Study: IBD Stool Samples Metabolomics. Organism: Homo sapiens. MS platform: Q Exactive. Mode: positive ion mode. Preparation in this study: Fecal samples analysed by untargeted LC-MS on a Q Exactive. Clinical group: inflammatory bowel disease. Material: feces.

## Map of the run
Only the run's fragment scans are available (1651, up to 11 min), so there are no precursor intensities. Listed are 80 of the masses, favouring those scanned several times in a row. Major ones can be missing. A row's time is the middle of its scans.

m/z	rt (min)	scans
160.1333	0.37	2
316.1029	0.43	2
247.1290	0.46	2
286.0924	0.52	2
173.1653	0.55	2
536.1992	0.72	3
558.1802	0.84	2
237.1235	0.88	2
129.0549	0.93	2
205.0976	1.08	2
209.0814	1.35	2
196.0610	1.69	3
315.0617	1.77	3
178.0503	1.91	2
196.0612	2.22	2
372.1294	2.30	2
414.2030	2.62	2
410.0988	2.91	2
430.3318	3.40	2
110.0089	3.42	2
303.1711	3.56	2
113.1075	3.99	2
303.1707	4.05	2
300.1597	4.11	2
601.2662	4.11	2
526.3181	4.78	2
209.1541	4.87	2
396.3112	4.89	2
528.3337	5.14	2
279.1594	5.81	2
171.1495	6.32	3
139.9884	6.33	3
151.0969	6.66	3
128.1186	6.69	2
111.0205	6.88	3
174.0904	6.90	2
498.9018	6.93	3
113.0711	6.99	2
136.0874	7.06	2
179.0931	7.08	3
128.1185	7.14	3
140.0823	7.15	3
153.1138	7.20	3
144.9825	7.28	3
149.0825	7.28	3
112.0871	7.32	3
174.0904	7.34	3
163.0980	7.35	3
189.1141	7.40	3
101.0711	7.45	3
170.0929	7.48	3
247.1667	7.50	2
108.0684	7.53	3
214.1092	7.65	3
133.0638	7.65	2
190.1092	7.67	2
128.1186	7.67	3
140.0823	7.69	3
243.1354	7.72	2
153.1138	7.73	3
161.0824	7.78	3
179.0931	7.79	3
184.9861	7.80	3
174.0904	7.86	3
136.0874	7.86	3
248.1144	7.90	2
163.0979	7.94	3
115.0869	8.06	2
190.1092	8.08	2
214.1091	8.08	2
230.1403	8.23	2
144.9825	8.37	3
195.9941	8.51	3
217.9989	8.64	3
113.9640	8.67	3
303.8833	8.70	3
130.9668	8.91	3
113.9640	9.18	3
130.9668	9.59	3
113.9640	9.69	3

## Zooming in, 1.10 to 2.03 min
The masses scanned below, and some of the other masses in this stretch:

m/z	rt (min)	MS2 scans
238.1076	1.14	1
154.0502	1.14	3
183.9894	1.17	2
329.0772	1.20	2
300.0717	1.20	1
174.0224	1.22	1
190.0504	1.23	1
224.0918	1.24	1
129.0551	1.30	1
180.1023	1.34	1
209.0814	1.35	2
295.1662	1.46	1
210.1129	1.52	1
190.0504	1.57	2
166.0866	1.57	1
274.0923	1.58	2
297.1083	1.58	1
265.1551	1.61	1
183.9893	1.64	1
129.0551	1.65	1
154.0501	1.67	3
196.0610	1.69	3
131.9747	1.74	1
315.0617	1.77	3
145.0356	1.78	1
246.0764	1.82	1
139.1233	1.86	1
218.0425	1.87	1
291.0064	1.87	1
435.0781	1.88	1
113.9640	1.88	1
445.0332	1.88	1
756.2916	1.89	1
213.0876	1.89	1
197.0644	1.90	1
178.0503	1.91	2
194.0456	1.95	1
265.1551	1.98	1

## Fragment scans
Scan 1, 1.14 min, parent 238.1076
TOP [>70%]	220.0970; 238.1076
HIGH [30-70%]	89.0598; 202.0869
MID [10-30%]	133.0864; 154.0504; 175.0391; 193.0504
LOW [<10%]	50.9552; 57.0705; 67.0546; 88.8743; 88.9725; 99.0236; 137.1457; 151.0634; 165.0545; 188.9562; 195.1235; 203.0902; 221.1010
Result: C12H16NO4+; most likely C12H15NO4 as [M+H]+. No structure assigned. Confidence 0.71.
Peak formulas, by exact mass:
57.0705 = C4H9+
67.0546 = C5H7+
89.0598 = C4H9O2+
133.0864 = C6H13O3+
154.0504 = C7H8NO3+
165.0545 = C9H9O3+
175.0391 = C10H7O3+
193.0504 = C10H9O4+
202.0869 = C12H12NO2+
220.0970 = C12H14NO3+
238.1076 = precursor

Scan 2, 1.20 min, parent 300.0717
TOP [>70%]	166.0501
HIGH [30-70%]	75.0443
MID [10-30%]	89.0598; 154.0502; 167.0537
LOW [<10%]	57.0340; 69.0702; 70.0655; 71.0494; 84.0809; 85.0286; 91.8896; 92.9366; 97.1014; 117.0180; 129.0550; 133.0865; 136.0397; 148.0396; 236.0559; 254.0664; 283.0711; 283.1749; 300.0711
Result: C12H14NO8+; most likely C12H13NO8 as [M+H]+. No structure assigned. Confidence 0.98.
Peak formulas, by exact mass:
57.0340 = C3H5O+
70.0655 = C4H8N+
71.0494 = C4H7O+
75.0443 = C3H7O2+
84.0809 = C5H10N+
85.0286 = C4H5O2+
89.0598 = C4H9O2+
129.0550 = C6H9O3+
136.0397 = C7H6NO2+
148.0396 = C8H6NO2+
154.0502 = C7H8NO3+
166.0501 = C8H8NO3+
236.0559 = C11H10NO5+
254.0664 = C11H12NO6+
300.0711 = precursor

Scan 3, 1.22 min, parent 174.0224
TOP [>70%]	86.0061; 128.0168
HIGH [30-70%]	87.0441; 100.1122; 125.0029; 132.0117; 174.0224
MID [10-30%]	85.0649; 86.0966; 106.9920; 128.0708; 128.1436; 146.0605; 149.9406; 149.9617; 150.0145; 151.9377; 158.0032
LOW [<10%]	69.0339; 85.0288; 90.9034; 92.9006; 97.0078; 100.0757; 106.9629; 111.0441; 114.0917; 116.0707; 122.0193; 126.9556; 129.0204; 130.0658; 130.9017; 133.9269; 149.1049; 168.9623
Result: The ion is C6H8NO3S+. Confidence 0.98.
Ranked candidates for C6H7NO3S [M+H]+:
CC(=O)C1=NC(C(=O)O)CS1 (in silico), p=0.16
7-oxo-4-thia-1-azabicyclo[3.2.0]heptane-2-carboxylic acid, O=C(O)C1CSC2CC(=O)N21, p=0.11
7-oxo-4-thia-1-azabicyclo[3.2.0]heptane-3-carboxylic acid, O=C(O)C1CN2C(=O)CC2S1, p=0.04
something else, p=0.69
Peak formulas, by exact mass:
69.0339 = C4H5O+
85.0288 = C4H5O2+
86.0061 = C3H4NS+
87.0441 = C4H7O2+
111.0441 = C6H7O2+
128.0168 = C5H6NOS+
132.0117 = C4H6NO2S+
158.0032 = C6H6O3S+•
174.0224 = precursor

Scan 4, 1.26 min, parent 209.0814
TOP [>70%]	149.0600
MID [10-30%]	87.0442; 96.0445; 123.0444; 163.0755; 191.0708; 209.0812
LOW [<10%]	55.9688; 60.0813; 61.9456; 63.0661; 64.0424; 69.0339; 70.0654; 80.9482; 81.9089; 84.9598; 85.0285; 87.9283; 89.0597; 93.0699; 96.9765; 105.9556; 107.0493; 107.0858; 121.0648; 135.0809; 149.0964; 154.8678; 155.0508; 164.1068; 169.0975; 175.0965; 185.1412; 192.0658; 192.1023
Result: The ion is C11H13O4+. Confidence 1.00.
Peak formulas, by exact mass:
85.0285 = C4H5O2+
87.0442 = C4H7O2+
93.0699 = C7H9+
107.0858 = C8H11+
121.0648 = C8H9O+
123.0444 = C7H7O2+
135.0809 = C9H11O+
149.0600 = C9H9O2+
163.0755 = C10H11O2+
191.0708 = C11H11O3+
209.0812 = precursor

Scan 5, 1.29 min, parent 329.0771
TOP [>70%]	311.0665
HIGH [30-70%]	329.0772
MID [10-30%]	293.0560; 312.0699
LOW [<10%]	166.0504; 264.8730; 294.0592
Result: C16H13N2O6+; most likely C16H12N2O6 as [M+H]+. No structure assigned. Confidence 0.94.
Ranked candidates for C16H12N2O6 [M+H]+:
Actinocin, Cc1c2oc3c(C)ccc(C(=O)O)c3nc-2c(C(=O)O)c(N)c1=O, p=0.16
O=C(O)c1cccc(N=CC=Nc2cccc(C(=O)O)c2O)c1O, p=0.10
O=C(O)c1cc(N=CC=Nc2ccc(O)c(C(=O)O)c2)ccc1O, p=0.05
O=C(O)c1ccc(N=CC=Nc2ccc(C(=O)O)c(O)c2)cc1O, p=0.04
something else, p=0.65
Peak formulas, by exact mass:
293.0560 = C16H9N2O4+
311.0665 = C16H11N2O5+
329.0772 = precursor

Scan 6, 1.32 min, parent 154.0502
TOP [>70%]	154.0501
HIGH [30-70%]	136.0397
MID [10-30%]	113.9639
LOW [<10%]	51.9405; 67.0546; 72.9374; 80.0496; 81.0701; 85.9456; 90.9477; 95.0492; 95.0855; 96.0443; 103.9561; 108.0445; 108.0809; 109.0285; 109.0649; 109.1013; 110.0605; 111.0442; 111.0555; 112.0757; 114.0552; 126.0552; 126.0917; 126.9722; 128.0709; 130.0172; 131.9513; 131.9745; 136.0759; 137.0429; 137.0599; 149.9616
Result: C7H8NO3+; most likely C7H7NO3 as [M+H]+. No structure assigned. Confidence 0.96. Likely class: Benzene and substituted derivatives.
Ranked candidates for C7H7NO3 [M+H]+:
5-Aminosalicylic acid, Nc1ccc(O)c(C(=O)O)c1, p=0.32
Iso-maleimycin, O=C1NC(=O)C2=C1CC(O)C2, p=0.06
2-Amino-5-hydroxybenzoic acid, Nc1ccc(O)cc1C(=O)O, p=0.06
3-Hydroxyanthranilic acid, Nc1c(O)cccc1C(=O)O, p=0.06
something else, p=0.50
Peak formulas, by exact mass:
67.0546 = C5H7+
80.0496 = C5H6N+
95.0492 = C6H7O+
108.0445 = C6H6NO+
126.0552 = C6H8NO2+
136.0397 = C7H6NO2+
154.0501 = precursor

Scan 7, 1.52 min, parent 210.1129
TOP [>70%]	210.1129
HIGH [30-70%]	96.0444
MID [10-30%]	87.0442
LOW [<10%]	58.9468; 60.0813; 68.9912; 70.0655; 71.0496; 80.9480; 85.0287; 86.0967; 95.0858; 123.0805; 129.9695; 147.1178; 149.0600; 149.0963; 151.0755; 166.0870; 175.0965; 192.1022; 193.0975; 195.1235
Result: The ion is C11H16NO3+. Confidence 0.94.
Peak formulas, by exact mass:
60.0813 = C3H10N+
70.0655 = C4H8N+
71.0496 = C4H7O+
85.0287 = C4H5O2+
86.0967 = C5H12N+
87.0442 = C4H7O2+
95.0858 = C7H11+
96.0444 = C5H6NO+
123.0805 = C8H11O+
149.0600 = C9H9O2+
149.0963 = C10H13O+
151.0755 = C9H11O2+
166.0870 = C9H12NO2+
192.1022 = C11H14NO2+
210.1129 = precursor

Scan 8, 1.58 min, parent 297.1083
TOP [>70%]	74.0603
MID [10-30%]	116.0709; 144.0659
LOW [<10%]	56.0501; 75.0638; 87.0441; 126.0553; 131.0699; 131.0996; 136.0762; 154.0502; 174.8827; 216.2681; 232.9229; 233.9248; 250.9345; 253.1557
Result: C13H17N2O6+; most likely C13H16N2O6 as [M+H]+. No structure assigned. Confidence 0.96.
Peak formulas, by exact mass:
74.0603 = C3H8NO+
87.0441 = C4H7O2+
116.0709 = C5H10NO2+
126.0553 = C6H8NO2+
144.0659 = C6H10NO3+

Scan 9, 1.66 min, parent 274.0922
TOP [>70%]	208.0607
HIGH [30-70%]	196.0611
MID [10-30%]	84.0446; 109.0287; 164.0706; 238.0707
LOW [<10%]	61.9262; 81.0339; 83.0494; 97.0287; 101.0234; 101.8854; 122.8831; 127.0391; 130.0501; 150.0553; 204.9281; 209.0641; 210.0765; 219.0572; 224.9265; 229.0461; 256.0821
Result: The ion is C11H16NO7+. Confidence 1.00. Likely class: Carboxylic acids and derivatives.
Ranked candidates:
O=CC(OC(=O)C1CCC(=O)N1)C(O)C(O)C(O)CO as [M+H-H2O]+ (in silico), p=0.13
NC(CCC(=O)O)C(=O)OC(C=O)C(O)C(O)C(O)CO as [M+H-2H2O]+, p=0.06
NC(CCC(=O)OCC(=O)C(O)C(O)C(O)CO)C(=O)O as [M+H-2H2O]+, p=0.03
something else, p=0.78
Peak formulas, by exact mass:
81.0339 = C5H5O+
83.0494 = C5H7O+
84.0446 = C4H6NO+
97.0287 = C5H5O2+
101.0234 = C4H5O3+
109.0287 = C6H5O2+
127.0391 = C6H7O3+
130.0501 = C5H8NO3+
150.0553 = C8H8NO2+
164.0706 = C9H10NO2+
196.0611 = C9H10NO4+
208.0607 = C10H10NO4+
210.0765 = C10H12NO4+
238.0707 = C11H12NO5+
256.0821 = C11H14NO6+

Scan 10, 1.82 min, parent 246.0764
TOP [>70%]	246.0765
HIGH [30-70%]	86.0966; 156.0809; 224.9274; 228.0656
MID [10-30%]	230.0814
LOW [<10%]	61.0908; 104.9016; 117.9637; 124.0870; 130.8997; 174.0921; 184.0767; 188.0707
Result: The ion is C13H12NO4+. Confidence 0.92.
Peak formulas, by exact mass:
156.0809 = C11H10N+
174.0921 = C11H12NO+
184.0767 = C12H10NO+
188.0707 = C11H10NO2+
228.0656 = C13H10NO3+
246.0765 = precursor

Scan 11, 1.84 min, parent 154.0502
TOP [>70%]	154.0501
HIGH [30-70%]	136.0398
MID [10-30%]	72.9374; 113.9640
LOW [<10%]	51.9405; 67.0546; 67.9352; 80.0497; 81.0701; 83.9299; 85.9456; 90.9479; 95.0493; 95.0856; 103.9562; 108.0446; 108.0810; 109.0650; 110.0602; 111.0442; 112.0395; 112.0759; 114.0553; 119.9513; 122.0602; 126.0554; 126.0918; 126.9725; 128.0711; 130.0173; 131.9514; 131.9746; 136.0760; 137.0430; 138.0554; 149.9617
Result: C7H8NO3+; most likely C7H7NO3 as [M+H]+. No structure assigned.

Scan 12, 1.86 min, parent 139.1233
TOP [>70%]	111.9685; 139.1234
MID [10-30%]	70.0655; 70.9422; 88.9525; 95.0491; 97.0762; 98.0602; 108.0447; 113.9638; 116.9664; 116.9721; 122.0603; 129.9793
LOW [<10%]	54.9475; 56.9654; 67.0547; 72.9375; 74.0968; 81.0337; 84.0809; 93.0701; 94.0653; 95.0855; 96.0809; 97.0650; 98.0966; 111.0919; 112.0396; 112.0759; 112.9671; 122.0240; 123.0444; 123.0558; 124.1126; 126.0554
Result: Best ion formula, uncertain: C8H15N2+. This spectrum alone may not be enough to confirm it. Much of the strong signal is not assigned to this ion.

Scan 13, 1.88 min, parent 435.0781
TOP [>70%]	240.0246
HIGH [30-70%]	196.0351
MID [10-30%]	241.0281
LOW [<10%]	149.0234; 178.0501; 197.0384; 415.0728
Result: Formula candidates: C20H20ClN2O5S+ 0.13.

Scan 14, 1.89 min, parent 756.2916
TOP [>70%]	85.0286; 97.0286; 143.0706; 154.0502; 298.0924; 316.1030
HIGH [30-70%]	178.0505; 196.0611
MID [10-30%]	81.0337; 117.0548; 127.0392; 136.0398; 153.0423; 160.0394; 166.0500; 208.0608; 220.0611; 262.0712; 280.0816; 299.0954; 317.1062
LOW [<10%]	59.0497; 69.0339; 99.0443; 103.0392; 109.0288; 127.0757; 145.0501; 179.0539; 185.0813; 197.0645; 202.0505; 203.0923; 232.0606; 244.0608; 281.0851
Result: Best ion formula, uncertain: C31H50NO20+. Confidence 0.50.
Peak formulas, by exact mass:
59.0497 = C3H7O+
69.0339 = C4H5O+
81.0337 = C5H5O+
85.0286 = C4H5O2+
97.0286 = C5H5O2+
99.0443 = C5H7O2+
103.0392 = C4H7O3+
109.0288 = C6H5O2+
117.0548 = C5H9O3+
127.0392 = C6H7O3+
127.0757 = C7H11O2+
136.0398 = C7H6NO2+
143.0706 = C7H11O3+
145.0501 = C6H9O4+
153.0423 = C7H7NO3+•
154.0502 = C7H8NO3+
160.0394 = C9H6NO2+
166.0500 = C8H8NO3+
178.0505 = C9H8NO3+
185.0813 = C9H13O4+
196.0611 = C9H10NO4+
202.0505 = C11H8NO3+
203.0923 = C9H15O5+
208.0608 = C10H10NO4+
220.0611 = C11H10NO4+
232.0606 = C12H10NO4+
244.0608 = C13H10NO4+
262.0712 = C13H12NO5+
280.0816 = C13H14NO6+
298.0924 = C13H16NO7+
316.1030 = C13H18NO8+

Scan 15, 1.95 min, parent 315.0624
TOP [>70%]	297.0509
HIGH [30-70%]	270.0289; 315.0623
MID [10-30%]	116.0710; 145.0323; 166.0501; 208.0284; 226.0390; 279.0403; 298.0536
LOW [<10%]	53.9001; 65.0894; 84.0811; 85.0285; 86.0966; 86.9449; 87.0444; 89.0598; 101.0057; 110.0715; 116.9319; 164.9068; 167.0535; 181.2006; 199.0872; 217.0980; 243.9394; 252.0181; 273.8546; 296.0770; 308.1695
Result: Best ion formula, uncertain: C15H11N2O6+. A better scan would help confirm this.

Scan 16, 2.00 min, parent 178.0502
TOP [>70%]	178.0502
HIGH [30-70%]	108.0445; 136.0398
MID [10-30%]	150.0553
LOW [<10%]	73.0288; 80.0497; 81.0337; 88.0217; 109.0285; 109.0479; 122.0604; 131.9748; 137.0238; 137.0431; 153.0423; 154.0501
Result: The ion is C9H8NO3+. Confidence 1.00. Likely class: Benzene and substituted derivatives.
Peak formulas, by exact mass:
80.0497 = C5H6N+
81.0337 = C5H5O+
108.0445 = C6H6NO+
109.0285 = C6H5O2+
122.0604 = C7H8NO+
136.0398 = C7H6NO2+
137.0238 = C7H5O3+
150.0553 = C8H8NO2+
178.0502 = precursor

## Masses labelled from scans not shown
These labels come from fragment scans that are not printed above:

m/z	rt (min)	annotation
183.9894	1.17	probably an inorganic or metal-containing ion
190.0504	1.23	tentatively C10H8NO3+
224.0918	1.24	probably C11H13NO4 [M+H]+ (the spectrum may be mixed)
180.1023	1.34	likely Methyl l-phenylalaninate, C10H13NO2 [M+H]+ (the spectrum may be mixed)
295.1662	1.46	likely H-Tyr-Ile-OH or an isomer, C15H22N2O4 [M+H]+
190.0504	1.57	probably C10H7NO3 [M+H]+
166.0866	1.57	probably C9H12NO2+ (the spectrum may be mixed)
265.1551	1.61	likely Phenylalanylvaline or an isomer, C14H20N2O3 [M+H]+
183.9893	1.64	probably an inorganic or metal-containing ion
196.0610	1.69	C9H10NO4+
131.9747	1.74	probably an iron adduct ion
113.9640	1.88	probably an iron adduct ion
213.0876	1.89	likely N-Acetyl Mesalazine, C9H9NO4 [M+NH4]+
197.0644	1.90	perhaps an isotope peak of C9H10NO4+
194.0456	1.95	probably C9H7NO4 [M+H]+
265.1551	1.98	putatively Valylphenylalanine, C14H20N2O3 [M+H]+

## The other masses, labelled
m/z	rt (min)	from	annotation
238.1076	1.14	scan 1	probably C12H15NO4 [M+H]+
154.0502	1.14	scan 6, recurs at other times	probably C7H7NO3 [M+H]+ (perhaps background, or a peak's tail)
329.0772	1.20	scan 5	probably C16H12N2O6 [M+H]+
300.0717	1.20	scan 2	probably C12H13NO8 [M+H]+
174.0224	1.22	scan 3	C6H8NO3S+
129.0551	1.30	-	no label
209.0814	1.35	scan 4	C11H13O4+
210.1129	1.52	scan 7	C11H16NO3+
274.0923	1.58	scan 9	C11H16NO7+
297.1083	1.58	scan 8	probably C13H16N2O6 [M+H]+
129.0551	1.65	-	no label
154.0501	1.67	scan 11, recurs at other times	probably C7H7NO3 [M+H]+ (perhaps background, or a peak's tail)
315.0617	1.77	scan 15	tentatively C15H11N2O6+
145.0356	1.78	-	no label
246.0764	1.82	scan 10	C13H12NO4+
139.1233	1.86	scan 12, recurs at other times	tentatively C8H15N2+ (the spectrum may be mixed) (perhaps background, or a peak's tail)
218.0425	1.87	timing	probably [M+Na]+ of the molecule that gives 213.0876 (likely N-Acetyl Mesalazine)
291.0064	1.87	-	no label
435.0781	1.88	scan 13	no label
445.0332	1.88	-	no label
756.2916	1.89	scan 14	tentatively C31H50NO20+
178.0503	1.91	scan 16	C9H8NO3+

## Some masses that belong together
- At 1.89 min, 2 masses probably come from one molecule, likely N-Acetyl Mesalazine (C9H9NO4): 213.0876 [M+NH4]+ and 218.0425 [M+Na]+.